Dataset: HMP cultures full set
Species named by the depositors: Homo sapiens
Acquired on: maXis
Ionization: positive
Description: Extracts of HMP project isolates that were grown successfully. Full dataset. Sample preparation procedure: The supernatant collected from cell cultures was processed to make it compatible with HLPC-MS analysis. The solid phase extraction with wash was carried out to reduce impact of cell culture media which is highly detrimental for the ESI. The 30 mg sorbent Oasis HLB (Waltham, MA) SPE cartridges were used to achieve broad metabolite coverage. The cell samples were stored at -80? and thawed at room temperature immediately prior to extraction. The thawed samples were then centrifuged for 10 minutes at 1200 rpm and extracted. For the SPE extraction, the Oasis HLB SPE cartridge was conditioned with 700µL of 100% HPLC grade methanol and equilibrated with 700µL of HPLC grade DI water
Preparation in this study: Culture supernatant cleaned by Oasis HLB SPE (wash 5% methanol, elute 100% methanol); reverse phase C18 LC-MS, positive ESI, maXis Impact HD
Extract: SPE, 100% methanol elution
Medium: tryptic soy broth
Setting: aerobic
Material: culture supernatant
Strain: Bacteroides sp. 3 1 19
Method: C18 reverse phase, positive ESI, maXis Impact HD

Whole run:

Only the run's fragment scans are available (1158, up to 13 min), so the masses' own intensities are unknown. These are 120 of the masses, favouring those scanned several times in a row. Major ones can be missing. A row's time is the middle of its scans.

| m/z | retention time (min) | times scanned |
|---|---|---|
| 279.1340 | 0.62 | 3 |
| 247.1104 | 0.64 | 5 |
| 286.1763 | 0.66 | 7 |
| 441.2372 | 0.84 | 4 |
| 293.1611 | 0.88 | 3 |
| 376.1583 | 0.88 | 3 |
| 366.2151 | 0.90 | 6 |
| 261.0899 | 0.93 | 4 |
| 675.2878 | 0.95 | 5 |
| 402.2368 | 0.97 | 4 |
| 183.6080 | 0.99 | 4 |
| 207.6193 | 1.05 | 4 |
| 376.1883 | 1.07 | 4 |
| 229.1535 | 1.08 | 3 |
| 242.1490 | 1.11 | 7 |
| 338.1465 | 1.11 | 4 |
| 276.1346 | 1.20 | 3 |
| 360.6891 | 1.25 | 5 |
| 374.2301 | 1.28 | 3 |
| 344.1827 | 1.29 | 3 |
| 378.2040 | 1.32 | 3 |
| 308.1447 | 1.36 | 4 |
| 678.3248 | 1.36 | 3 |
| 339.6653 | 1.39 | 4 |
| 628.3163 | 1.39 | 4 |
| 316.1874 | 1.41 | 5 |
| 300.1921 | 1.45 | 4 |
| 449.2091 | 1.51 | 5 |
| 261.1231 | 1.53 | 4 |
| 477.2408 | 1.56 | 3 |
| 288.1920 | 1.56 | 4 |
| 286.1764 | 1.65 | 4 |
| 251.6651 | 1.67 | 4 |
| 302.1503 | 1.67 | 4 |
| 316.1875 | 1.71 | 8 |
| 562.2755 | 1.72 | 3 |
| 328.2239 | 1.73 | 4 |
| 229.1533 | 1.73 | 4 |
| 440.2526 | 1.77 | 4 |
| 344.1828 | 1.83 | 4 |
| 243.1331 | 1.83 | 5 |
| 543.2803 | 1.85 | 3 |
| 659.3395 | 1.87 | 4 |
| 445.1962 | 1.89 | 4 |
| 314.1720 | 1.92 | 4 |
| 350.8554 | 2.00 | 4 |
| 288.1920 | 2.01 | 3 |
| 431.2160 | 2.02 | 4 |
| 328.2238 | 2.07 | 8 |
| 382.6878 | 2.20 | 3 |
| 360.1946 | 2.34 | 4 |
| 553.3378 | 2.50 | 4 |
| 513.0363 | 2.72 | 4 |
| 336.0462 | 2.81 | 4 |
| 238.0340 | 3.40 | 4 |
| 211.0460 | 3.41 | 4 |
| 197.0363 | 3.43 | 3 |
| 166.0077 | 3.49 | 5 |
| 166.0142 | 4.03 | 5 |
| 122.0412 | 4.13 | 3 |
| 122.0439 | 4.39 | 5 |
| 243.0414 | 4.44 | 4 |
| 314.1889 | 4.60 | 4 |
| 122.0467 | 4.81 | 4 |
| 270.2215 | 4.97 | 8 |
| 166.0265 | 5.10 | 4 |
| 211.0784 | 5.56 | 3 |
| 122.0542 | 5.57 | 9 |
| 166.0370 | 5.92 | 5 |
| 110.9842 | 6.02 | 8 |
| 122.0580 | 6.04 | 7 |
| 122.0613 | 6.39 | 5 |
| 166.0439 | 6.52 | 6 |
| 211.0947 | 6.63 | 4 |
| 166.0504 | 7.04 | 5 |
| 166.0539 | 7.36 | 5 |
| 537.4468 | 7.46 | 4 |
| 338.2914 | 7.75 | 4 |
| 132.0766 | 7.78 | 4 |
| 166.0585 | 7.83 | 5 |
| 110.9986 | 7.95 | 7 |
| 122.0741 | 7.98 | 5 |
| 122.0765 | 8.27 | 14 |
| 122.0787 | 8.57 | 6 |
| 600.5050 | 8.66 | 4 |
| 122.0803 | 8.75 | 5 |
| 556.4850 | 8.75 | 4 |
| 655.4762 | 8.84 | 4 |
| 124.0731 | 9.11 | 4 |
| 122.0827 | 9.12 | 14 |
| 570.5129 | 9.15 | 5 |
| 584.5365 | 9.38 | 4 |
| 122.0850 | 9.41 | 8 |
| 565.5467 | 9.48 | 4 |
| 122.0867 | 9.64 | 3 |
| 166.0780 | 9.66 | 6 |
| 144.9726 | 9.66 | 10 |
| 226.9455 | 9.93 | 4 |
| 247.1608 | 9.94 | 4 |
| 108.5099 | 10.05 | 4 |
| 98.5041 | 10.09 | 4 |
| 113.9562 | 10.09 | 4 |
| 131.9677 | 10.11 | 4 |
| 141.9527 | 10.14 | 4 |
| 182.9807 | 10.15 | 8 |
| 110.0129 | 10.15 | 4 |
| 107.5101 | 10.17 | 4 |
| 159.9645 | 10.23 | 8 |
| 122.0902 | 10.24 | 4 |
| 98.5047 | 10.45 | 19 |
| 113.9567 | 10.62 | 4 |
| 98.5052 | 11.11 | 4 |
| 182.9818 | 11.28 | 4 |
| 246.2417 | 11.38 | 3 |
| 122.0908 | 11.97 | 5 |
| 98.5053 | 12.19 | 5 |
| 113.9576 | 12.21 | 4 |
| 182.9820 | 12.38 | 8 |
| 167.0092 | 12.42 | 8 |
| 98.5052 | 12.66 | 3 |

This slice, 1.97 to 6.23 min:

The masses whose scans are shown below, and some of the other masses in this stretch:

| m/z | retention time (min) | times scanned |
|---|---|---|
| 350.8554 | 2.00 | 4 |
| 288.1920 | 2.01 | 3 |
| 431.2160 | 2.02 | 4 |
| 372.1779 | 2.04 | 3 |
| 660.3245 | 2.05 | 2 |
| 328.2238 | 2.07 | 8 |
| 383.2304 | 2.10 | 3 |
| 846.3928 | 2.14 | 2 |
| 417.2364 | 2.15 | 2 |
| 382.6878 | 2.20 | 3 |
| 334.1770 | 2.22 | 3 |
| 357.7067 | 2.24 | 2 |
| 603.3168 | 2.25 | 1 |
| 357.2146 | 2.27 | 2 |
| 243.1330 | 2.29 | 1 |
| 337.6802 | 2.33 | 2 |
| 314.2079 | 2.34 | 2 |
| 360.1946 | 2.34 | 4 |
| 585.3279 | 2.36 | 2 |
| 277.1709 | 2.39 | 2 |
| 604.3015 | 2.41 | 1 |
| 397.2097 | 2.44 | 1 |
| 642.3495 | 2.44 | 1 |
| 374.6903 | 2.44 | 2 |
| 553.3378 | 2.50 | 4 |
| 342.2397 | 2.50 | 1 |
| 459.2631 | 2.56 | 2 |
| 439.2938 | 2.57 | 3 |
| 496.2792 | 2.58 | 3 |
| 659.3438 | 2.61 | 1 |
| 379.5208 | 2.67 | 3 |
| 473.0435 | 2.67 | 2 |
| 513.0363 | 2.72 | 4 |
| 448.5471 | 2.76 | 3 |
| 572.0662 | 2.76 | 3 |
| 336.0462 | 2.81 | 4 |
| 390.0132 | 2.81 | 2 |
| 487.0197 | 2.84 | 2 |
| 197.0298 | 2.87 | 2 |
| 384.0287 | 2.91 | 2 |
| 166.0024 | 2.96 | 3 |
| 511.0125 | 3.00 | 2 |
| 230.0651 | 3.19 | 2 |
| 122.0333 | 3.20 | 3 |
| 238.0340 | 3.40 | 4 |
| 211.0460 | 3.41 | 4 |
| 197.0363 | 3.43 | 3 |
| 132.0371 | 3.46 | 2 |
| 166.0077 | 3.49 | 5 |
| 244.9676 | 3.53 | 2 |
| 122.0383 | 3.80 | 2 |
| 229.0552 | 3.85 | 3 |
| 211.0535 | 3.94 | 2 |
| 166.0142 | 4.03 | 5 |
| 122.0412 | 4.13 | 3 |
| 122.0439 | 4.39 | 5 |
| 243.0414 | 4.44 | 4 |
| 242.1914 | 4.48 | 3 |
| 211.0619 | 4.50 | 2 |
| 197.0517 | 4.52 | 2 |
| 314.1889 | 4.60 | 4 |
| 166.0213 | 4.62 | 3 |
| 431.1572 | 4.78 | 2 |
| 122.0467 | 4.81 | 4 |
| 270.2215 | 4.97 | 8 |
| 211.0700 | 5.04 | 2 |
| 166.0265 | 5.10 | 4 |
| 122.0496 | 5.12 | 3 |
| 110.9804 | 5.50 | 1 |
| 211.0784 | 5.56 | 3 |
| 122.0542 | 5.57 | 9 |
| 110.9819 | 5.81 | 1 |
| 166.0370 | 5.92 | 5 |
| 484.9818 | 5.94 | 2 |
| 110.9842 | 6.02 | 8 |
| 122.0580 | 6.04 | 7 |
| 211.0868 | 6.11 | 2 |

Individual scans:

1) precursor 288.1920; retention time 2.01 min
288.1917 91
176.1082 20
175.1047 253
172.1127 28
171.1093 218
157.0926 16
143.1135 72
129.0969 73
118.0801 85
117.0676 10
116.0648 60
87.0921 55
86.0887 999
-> Tentative composition C13H26N3O4+. A better scan would help confirm this. Some main peaks are unassigned, so the spectrum may be mixed.

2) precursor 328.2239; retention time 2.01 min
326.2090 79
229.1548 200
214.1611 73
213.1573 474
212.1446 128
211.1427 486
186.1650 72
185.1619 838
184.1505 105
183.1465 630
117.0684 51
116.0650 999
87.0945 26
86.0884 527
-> Composition C16H30N3O4+; not identified further. A better scan would help confirm this.

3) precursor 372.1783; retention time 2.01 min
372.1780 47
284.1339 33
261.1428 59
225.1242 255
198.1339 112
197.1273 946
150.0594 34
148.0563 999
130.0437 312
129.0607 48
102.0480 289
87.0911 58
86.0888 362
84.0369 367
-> Tentative composition C16H26N3O7+.

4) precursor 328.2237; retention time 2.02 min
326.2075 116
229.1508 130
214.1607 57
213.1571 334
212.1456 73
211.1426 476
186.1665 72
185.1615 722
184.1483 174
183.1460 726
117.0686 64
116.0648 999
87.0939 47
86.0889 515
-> Composition C16H30N3O4+; not identified further. A better scan would help confirm this. Some main peaks are unassigned, so the spectrum may be mixed.

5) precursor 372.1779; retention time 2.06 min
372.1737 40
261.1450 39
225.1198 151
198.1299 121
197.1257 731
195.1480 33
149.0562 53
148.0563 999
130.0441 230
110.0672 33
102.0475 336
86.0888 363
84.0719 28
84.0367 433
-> Tentative composition C16H26N3O7+. Some main peaks are unassigned, so the spectrum may be mixed.

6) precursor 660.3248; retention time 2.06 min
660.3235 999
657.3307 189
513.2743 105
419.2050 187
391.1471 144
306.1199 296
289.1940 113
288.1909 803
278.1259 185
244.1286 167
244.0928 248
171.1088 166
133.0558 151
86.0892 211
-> Ion C27H46N7O12+, likely [M+H]+ of C27H45N7O12; structure open. A better scan would help confirm this.
Peaks:
- 306.1199 C13H16N5O4+
- 513.2743 C20H41N4O11+
- 660.3235 C27H46N7O12+ (precursor)

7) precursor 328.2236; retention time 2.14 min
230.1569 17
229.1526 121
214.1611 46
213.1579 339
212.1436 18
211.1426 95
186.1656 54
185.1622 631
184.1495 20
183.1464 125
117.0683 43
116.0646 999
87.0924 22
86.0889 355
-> Composition C16H30N3O4+; not identified further. A better scan would help confirm this. Some main peaks are unassigned, so the spectrum may be mixed.

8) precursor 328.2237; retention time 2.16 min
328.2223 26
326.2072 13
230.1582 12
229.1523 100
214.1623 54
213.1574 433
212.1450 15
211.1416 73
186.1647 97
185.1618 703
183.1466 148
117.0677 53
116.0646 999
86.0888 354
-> Tentative composition C16H30N3O4+. A better scan would help confirm this. Some main peaks are unassigned, so the spectrum may be mixed.

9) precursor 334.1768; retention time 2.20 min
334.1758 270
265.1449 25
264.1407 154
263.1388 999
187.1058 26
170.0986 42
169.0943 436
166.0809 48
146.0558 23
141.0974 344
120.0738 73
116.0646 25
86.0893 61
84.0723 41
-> Ion C17H24N3O4+, likely [M+H]+ of C17H23N3O4; structure open. A better scan would help confirm this.
Possible structures for C17H23N3O4 [M+H]+ (probability):
- Ala-Pro-Phe, CC(N)C(=O)N1CCCC1C(=O)NC(Cc1ccccc1)C(=O)O: 0.37
- none of these: 0.63
Peaks:
- 166.0809 C4H12N3O4+
- 263.1388 C14H19N2O3+ loss of C3H5NO
- 334.1758 C17H24N3O4+ (precursor)

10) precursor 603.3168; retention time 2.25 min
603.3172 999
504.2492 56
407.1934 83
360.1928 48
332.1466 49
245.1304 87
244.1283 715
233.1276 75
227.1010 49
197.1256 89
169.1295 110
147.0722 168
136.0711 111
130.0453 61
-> Likely CC(C)C(N)C(=O)N1CCCC1C(=O)NC(Cc1ccc(O)cc1)C(=O)N1CCCC1C(=O)NC(CCC(N)=O)C(=O)O or a close isomer (C29H42N6O8, [M+H]+).
Peaks:
- 136.0711 C3H10N3O3+
- 197.1256 C8H15N5O+•
- 227.1010 C10H15N2O4+
- 233.1276 C13H17N2O2+
- 244.1283 C10H18N3O4+
- 603.3172 C29H43N6O8+ (precursor)

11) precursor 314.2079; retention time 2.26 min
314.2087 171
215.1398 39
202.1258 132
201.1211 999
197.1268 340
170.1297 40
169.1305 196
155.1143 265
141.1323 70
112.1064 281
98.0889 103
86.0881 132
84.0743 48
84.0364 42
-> Composition C15H28N3O4+; not identified further. A better scan would help confirm this. Some main peaks are unassigned, so the spectrum may be mixed.

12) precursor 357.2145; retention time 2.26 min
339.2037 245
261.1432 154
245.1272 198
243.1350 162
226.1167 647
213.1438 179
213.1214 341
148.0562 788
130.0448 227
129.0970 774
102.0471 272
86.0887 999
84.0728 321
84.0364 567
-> Tentative composition C16H29N4O5+. A better scan would help confirm this.

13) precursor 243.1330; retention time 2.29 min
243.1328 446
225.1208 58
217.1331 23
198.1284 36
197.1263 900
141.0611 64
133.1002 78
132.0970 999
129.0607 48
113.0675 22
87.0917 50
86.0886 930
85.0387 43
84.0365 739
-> Tentative composition C11H19N2O4+. Some main peaks are unassigned, so the spectrum may be mixed.

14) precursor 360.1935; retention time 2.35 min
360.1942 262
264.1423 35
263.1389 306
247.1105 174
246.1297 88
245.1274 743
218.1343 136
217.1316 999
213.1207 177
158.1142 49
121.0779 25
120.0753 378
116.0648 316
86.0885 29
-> [M+H]+ of C19H25N3O4; a weak lead is Pro-Phe-Pro, O=C(NC(Cc1ccccc1)C(=O)N1CCCC1C(=O)O)C1CCCN1 or something close to it. Likely class: Polypeptides.
Peaks:
- 120.0753 C3H10N3O2+
- 217.1316 C13H17N2O+
- 245.1274 C14H17N2O2+
- 247.1105 C18H15O+
- 263.1389 C14H19N2O3+ loss of C5H7NO
- 360.1942 C19H26N3O4+ (precursor)

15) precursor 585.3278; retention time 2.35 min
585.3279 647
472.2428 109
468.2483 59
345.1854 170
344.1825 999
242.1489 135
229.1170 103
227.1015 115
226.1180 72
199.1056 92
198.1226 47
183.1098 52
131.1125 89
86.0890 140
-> Tentative formulas, best first: C31H45N4O7+, score 0.60. If right, neutral C31H44N4O7, [M+H]+. Assuming C31H45N4O7+: peaks explained: 472.2428 C25H34N3O6+, 468.2483 C26H34N3O5+, 242.1489 C11H20N3O3+, 229.1170 C10H17N2O4+, 227.1015 C10H15N2O4+, 226.1180 C10H16N3O3+, 199.1056 C9H15N2O3+, 198.1226 C9H16N3O2+. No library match.

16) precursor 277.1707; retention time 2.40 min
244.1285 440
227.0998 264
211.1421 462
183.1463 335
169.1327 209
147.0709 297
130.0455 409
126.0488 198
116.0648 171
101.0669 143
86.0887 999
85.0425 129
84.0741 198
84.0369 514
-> Tentative composition C19H21N2+. A better scan would help confirm this. Some main peaks are unassigned, so the spectrum may be mixed.

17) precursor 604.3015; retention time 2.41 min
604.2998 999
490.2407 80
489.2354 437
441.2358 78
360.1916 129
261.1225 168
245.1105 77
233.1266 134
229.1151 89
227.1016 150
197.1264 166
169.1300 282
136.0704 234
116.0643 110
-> Likely beta-casochemotide-1, CC(C)C(NC(=O)C1CCCN1C(=O)C(N)Cc1ccc(O)cc1)C(=O)NC(CCC(=O)O)C(=O)N1CCCC1C(=O)O or a close isomer (C29H41N5O9, [M+H]+). Likely class: Polypeptides.
Peaks:
- 136.0704 C3H10N3O3+
- 227.1016 C10H15N2O4+
- 229.1151 C5H17N4O6+
- 245.1105 C8H15N5O4+•
- 261.1225 C14H17N2O3+
- 360.1916 C19H26N3O4+
- 604.2998 C29H42N5O9+ (precursor)

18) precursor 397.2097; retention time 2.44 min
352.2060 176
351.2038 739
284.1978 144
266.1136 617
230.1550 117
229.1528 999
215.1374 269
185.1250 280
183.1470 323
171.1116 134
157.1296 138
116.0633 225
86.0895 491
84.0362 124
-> Ion C18H29N4O6+, likely [M+H]+ of C18H28N4O6; structure open.
Peaks:
- 171.1116 C8H15N2O2+
- 215.1374 C10H19N2O3+
- 229.1528 C11H21N2O3+
- 266.1136 C12H16N3O4+
- 351.2038 C17H27N4O4+ loss of CH2O2

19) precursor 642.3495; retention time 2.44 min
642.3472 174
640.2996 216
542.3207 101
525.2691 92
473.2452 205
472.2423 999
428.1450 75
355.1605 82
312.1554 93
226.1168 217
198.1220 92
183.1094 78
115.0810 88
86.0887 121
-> Ion C28H48N7O10+, likely [M+H]+ of C28H47N7O10; structure open. A better scan would help confirm this.
Peaks:
- 183.1094 C4H15N4O4+
- 542.3207 C25H44N5O8+
- 642.3472 C28H48N7O10+ (precursor)

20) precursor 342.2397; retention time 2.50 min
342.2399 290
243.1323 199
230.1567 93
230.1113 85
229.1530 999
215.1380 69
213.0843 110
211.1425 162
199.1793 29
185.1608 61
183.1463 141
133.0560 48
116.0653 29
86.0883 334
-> [M+H]+ of C17H31N3O4; a weak lead is diprotin A, CCC(C)C(N)C(=O)N1CCCC1C(=O)NC(C(=O)O)C(C)CC or something close to it. A better scan would help confirm this.
Possible structures for C17H31N3O4 [M+H]+ (probability):
- diprotin A, CCC(C)C(N)C(=O)N1CCCC1C(=O)NC(C(=O)O)C(C)CC: 0.14
- none of these: 0.86
Peaks:
- 211.1425 C11H19N2O2+
- 215.1380 C10H19N2O3+
- 229.1530 C11H21N2O3+
- 230.1113 C9H16N3O4+
- 243.1323 C11H19N2O4+ loss of C6H13N
- 342.2399 C17H32N3O4+ (precursor)

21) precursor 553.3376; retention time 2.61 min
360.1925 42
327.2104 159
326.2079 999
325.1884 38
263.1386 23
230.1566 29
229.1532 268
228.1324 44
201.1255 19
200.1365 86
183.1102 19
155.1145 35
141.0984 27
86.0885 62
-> [M+H]+ of C26H44N6O7; a weak lead is CCC(C)C(NC(=O)C(N)CC(N)=O)C(=O)N1CCCC1C(=O)N1CCCC1C(=O)NC(CC(C)C)C(=O)O or something close to it. A better scan would help confirm this.
Possible structures for C26H44N6O7 [M+H]+ (probability):
- CCC(C)C(NC(=O)C(N)CC(N)=O)C(=O)N1CCCC1C(=O)N1CCCC1C(=O)NC(CC(C)C)C(=O)O: 0.28
- CCC(C)C(NC(=O)C1CCCN1C(=O)C1CCCN1C(=O)C(NC(=O)C(N)CC(N)=O)C(C)CC)C(=O)O (in silico): 0.08
- none of these: 0.64
Peaks:
- 229.1532 C11H21N2O3+

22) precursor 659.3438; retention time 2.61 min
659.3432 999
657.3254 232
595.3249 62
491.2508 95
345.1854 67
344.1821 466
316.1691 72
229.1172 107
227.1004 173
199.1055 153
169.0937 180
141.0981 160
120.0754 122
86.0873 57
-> Ion C32H47N6O9+, likely [M+H]+ of C32H46N6O9; structure open.
Possible structures for C32H46N6O9 [M+H]+ (probability):
- CC(N)C(=O)N1CCCC1C(=O)NC(Cc1ccccc1)C(=O)N1CCCC1C(=O)NC(CCC(=O)O)C(=O)NC(C(=O)O)C(C)C (in silico): 0.13
- none of these: 0.87
Peaks:
- 120.0754 C3H10N3O2+
- 199.1055 C7H13N5O2+•
- 595.3249 C31H43N6O6+ loss of CH2O2 + H2O
- 659.3432 C32H47N6O9+ (precursor)

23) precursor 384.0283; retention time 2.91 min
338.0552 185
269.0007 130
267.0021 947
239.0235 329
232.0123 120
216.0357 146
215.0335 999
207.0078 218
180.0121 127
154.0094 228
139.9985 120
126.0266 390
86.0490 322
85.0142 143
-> Tentative formulas, best first: C15H9F3N3O4S+, score 0.87. If right, neutral C15H8F3N3O4S, [M+H]+. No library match.

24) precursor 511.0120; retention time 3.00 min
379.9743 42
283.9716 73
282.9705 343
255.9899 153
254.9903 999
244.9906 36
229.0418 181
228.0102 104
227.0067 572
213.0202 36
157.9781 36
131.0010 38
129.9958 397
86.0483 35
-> Tentative formulas, best first: C19H15N2O11S2+, score 0.13. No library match.

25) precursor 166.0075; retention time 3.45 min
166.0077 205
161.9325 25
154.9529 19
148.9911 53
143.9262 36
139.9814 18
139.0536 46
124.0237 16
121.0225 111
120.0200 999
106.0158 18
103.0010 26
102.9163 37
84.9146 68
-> Tentative formulas, best first: C6H4N3OS+, score 0.28. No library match.

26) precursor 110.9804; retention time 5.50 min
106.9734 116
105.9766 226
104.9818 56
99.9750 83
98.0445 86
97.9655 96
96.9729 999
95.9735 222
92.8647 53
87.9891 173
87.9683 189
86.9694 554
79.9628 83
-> Reads as inorganic or metal-containing ion.

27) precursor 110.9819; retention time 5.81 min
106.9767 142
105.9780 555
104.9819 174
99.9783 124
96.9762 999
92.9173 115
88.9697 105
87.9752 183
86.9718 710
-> Reads as inorganic or metal-containing ion.

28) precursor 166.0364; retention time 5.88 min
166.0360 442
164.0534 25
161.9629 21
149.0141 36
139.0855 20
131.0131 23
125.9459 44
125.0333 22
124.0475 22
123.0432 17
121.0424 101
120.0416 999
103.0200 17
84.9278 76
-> No formula scored well. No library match.

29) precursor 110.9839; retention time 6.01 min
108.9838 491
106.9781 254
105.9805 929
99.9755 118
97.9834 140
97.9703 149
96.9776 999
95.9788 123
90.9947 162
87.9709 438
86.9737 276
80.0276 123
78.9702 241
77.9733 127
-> Reads as inorganic or metal-containing ion.

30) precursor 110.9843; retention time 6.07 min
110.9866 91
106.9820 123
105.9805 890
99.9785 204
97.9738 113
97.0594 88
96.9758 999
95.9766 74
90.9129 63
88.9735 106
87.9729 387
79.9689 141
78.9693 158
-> Reads as inorganic or metal-containing ion.

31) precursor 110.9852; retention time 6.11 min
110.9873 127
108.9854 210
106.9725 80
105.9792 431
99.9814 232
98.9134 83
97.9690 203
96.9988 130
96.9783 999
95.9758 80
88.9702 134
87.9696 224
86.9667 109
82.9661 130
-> Reads as inorganic or metal-containing ion.

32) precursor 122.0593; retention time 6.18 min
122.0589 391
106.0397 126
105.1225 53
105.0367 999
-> Tentative composition C7H8NO+.

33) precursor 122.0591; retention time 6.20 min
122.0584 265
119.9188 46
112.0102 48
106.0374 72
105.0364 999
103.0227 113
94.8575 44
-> Tentative composition C7H8NO+. A better scan would help confirm this.

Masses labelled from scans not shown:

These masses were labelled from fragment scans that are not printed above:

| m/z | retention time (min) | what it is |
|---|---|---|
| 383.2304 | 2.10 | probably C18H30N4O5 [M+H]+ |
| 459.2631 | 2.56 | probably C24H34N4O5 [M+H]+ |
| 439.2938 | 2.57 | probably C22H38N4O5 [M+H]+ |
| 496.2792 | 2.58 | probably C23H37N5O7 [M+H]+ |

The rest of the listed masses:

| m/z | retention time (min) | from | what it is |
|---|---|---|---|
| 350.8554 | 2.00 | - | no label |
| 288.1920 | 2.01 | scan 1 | tentatively C13H26N3O4+ (the spectrum may be mixed) |
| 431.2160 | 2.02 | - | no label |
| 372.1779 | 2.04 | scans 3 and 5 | tentatively C16H26N3O7+ |
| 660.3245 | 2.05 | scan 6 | probably C27H45N7O12 [M+H]+ |
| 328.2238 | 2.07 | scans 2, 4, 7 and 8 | probably C16H30N3O4+ |
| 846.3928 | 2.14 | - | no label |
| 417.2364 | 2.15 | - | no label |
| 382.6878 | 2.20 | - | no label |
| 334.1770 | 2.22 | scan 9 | probably C17H23N3O4 [M+H]+ |
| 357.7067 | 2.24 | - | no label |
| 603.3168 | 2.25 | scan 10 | likely CC(C)C(N)C(=O)N1CCCC1C(=O)NC(Cc1ccc(O)cc1)C(=O)N1CCCC1C(=O)NC(CCC(N)=O)C(=O)O or an isomer, C29H42N6O8 [M+H]+ |
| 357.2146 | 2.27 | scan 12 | tentatively C16H29N4O5+ |
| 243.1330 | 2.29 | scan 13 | tentatively C11H19N2O4+ (the spectrum may be mixed) |
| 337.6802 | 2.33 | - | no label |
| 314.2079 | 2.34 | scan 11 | probably C15H28N3O4+ (the spectrum may be mixed) |
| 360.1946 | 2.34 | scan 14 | tentatively Pro-Phe-Pro or an isomer, C19H25N3O4 [M+H]+ |
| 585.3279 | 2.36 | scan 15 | no label |
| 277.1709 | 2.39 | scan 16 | tentatively C19H21N2+ (the spectrum may be mixed) |
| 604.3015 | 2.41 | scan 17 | likely beta-casochemotide-1 or an isomer, C29H41N5O9 [M+H]+ |
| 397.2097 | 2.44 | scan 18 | probably C18H28N4O6 [M+H]+ |
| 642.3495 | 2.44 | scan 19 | probably C28H47N7O10 [M+H]+ |
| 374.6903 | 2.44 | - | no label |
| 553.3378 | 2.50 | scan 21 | tentatively CCC(C)C(NC(=O)C(N)CC(N)=O)C(=O)N1CCCC1C(=O)N1CCCC1C(=O)NC(CC(C)C)C(=O)O or an isomer, C26H44N6O7 [M+H]+ |
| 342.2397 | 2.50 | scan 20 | tentatively diprotin A or an isomer, C17H31N3O4 [M+H]+ |
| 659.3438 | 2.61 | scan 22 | probably C32H46N6O9 [M+H]+ |
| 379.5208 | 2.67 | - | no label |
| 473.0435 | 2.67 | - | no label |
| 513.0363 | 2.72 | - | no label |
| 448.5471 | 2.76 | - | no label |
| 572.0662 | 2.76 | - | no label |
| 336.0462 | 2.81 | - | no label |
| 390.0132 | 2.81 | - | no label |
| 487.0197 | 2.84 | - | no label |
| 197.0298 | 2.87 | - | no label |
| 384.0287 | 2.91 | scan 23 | no label |
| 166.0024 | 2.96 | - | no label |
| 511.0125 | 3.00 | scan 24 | no label |
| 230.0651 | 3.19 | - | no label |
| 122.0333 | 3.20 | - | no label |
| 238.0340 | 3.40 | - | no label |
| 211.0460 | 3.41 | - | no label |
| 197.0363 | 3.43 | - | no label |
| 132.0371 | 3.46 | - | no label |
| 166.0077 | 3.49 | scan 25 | no label |
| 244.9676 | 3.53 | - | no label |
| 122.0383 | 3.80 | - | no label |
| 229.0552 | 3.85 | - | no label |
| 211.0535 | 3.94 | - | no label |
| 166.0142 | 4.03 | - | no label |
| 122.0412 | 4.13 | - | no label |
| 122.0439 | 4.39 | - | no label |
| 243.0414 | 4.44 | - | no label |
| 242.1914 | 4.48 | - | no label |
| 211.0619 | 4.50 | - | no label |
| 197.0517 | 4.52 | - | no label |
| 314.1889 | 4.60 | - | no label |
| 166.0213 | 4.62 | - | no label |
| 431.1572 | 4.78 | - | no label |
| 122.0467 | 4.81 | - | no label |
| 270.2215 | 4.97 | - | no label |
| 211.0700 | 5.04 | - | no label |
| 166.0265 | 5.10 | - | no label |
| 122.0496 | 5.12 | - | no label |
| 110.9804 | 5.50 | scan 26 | probably an inorganic or metal-containing ion |
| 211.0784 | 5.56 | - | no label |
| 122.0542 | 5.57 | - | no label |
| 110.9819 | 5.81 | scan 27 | probably an inorganic or metal-containing ion |
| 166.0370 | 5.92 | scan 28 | no label |
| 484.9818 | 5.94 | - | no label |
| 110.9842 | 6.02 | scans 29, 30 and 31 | probably an inorganic or metal-containing ion |
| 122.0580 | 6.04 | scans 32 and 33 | tentatively C7H8NO+ |
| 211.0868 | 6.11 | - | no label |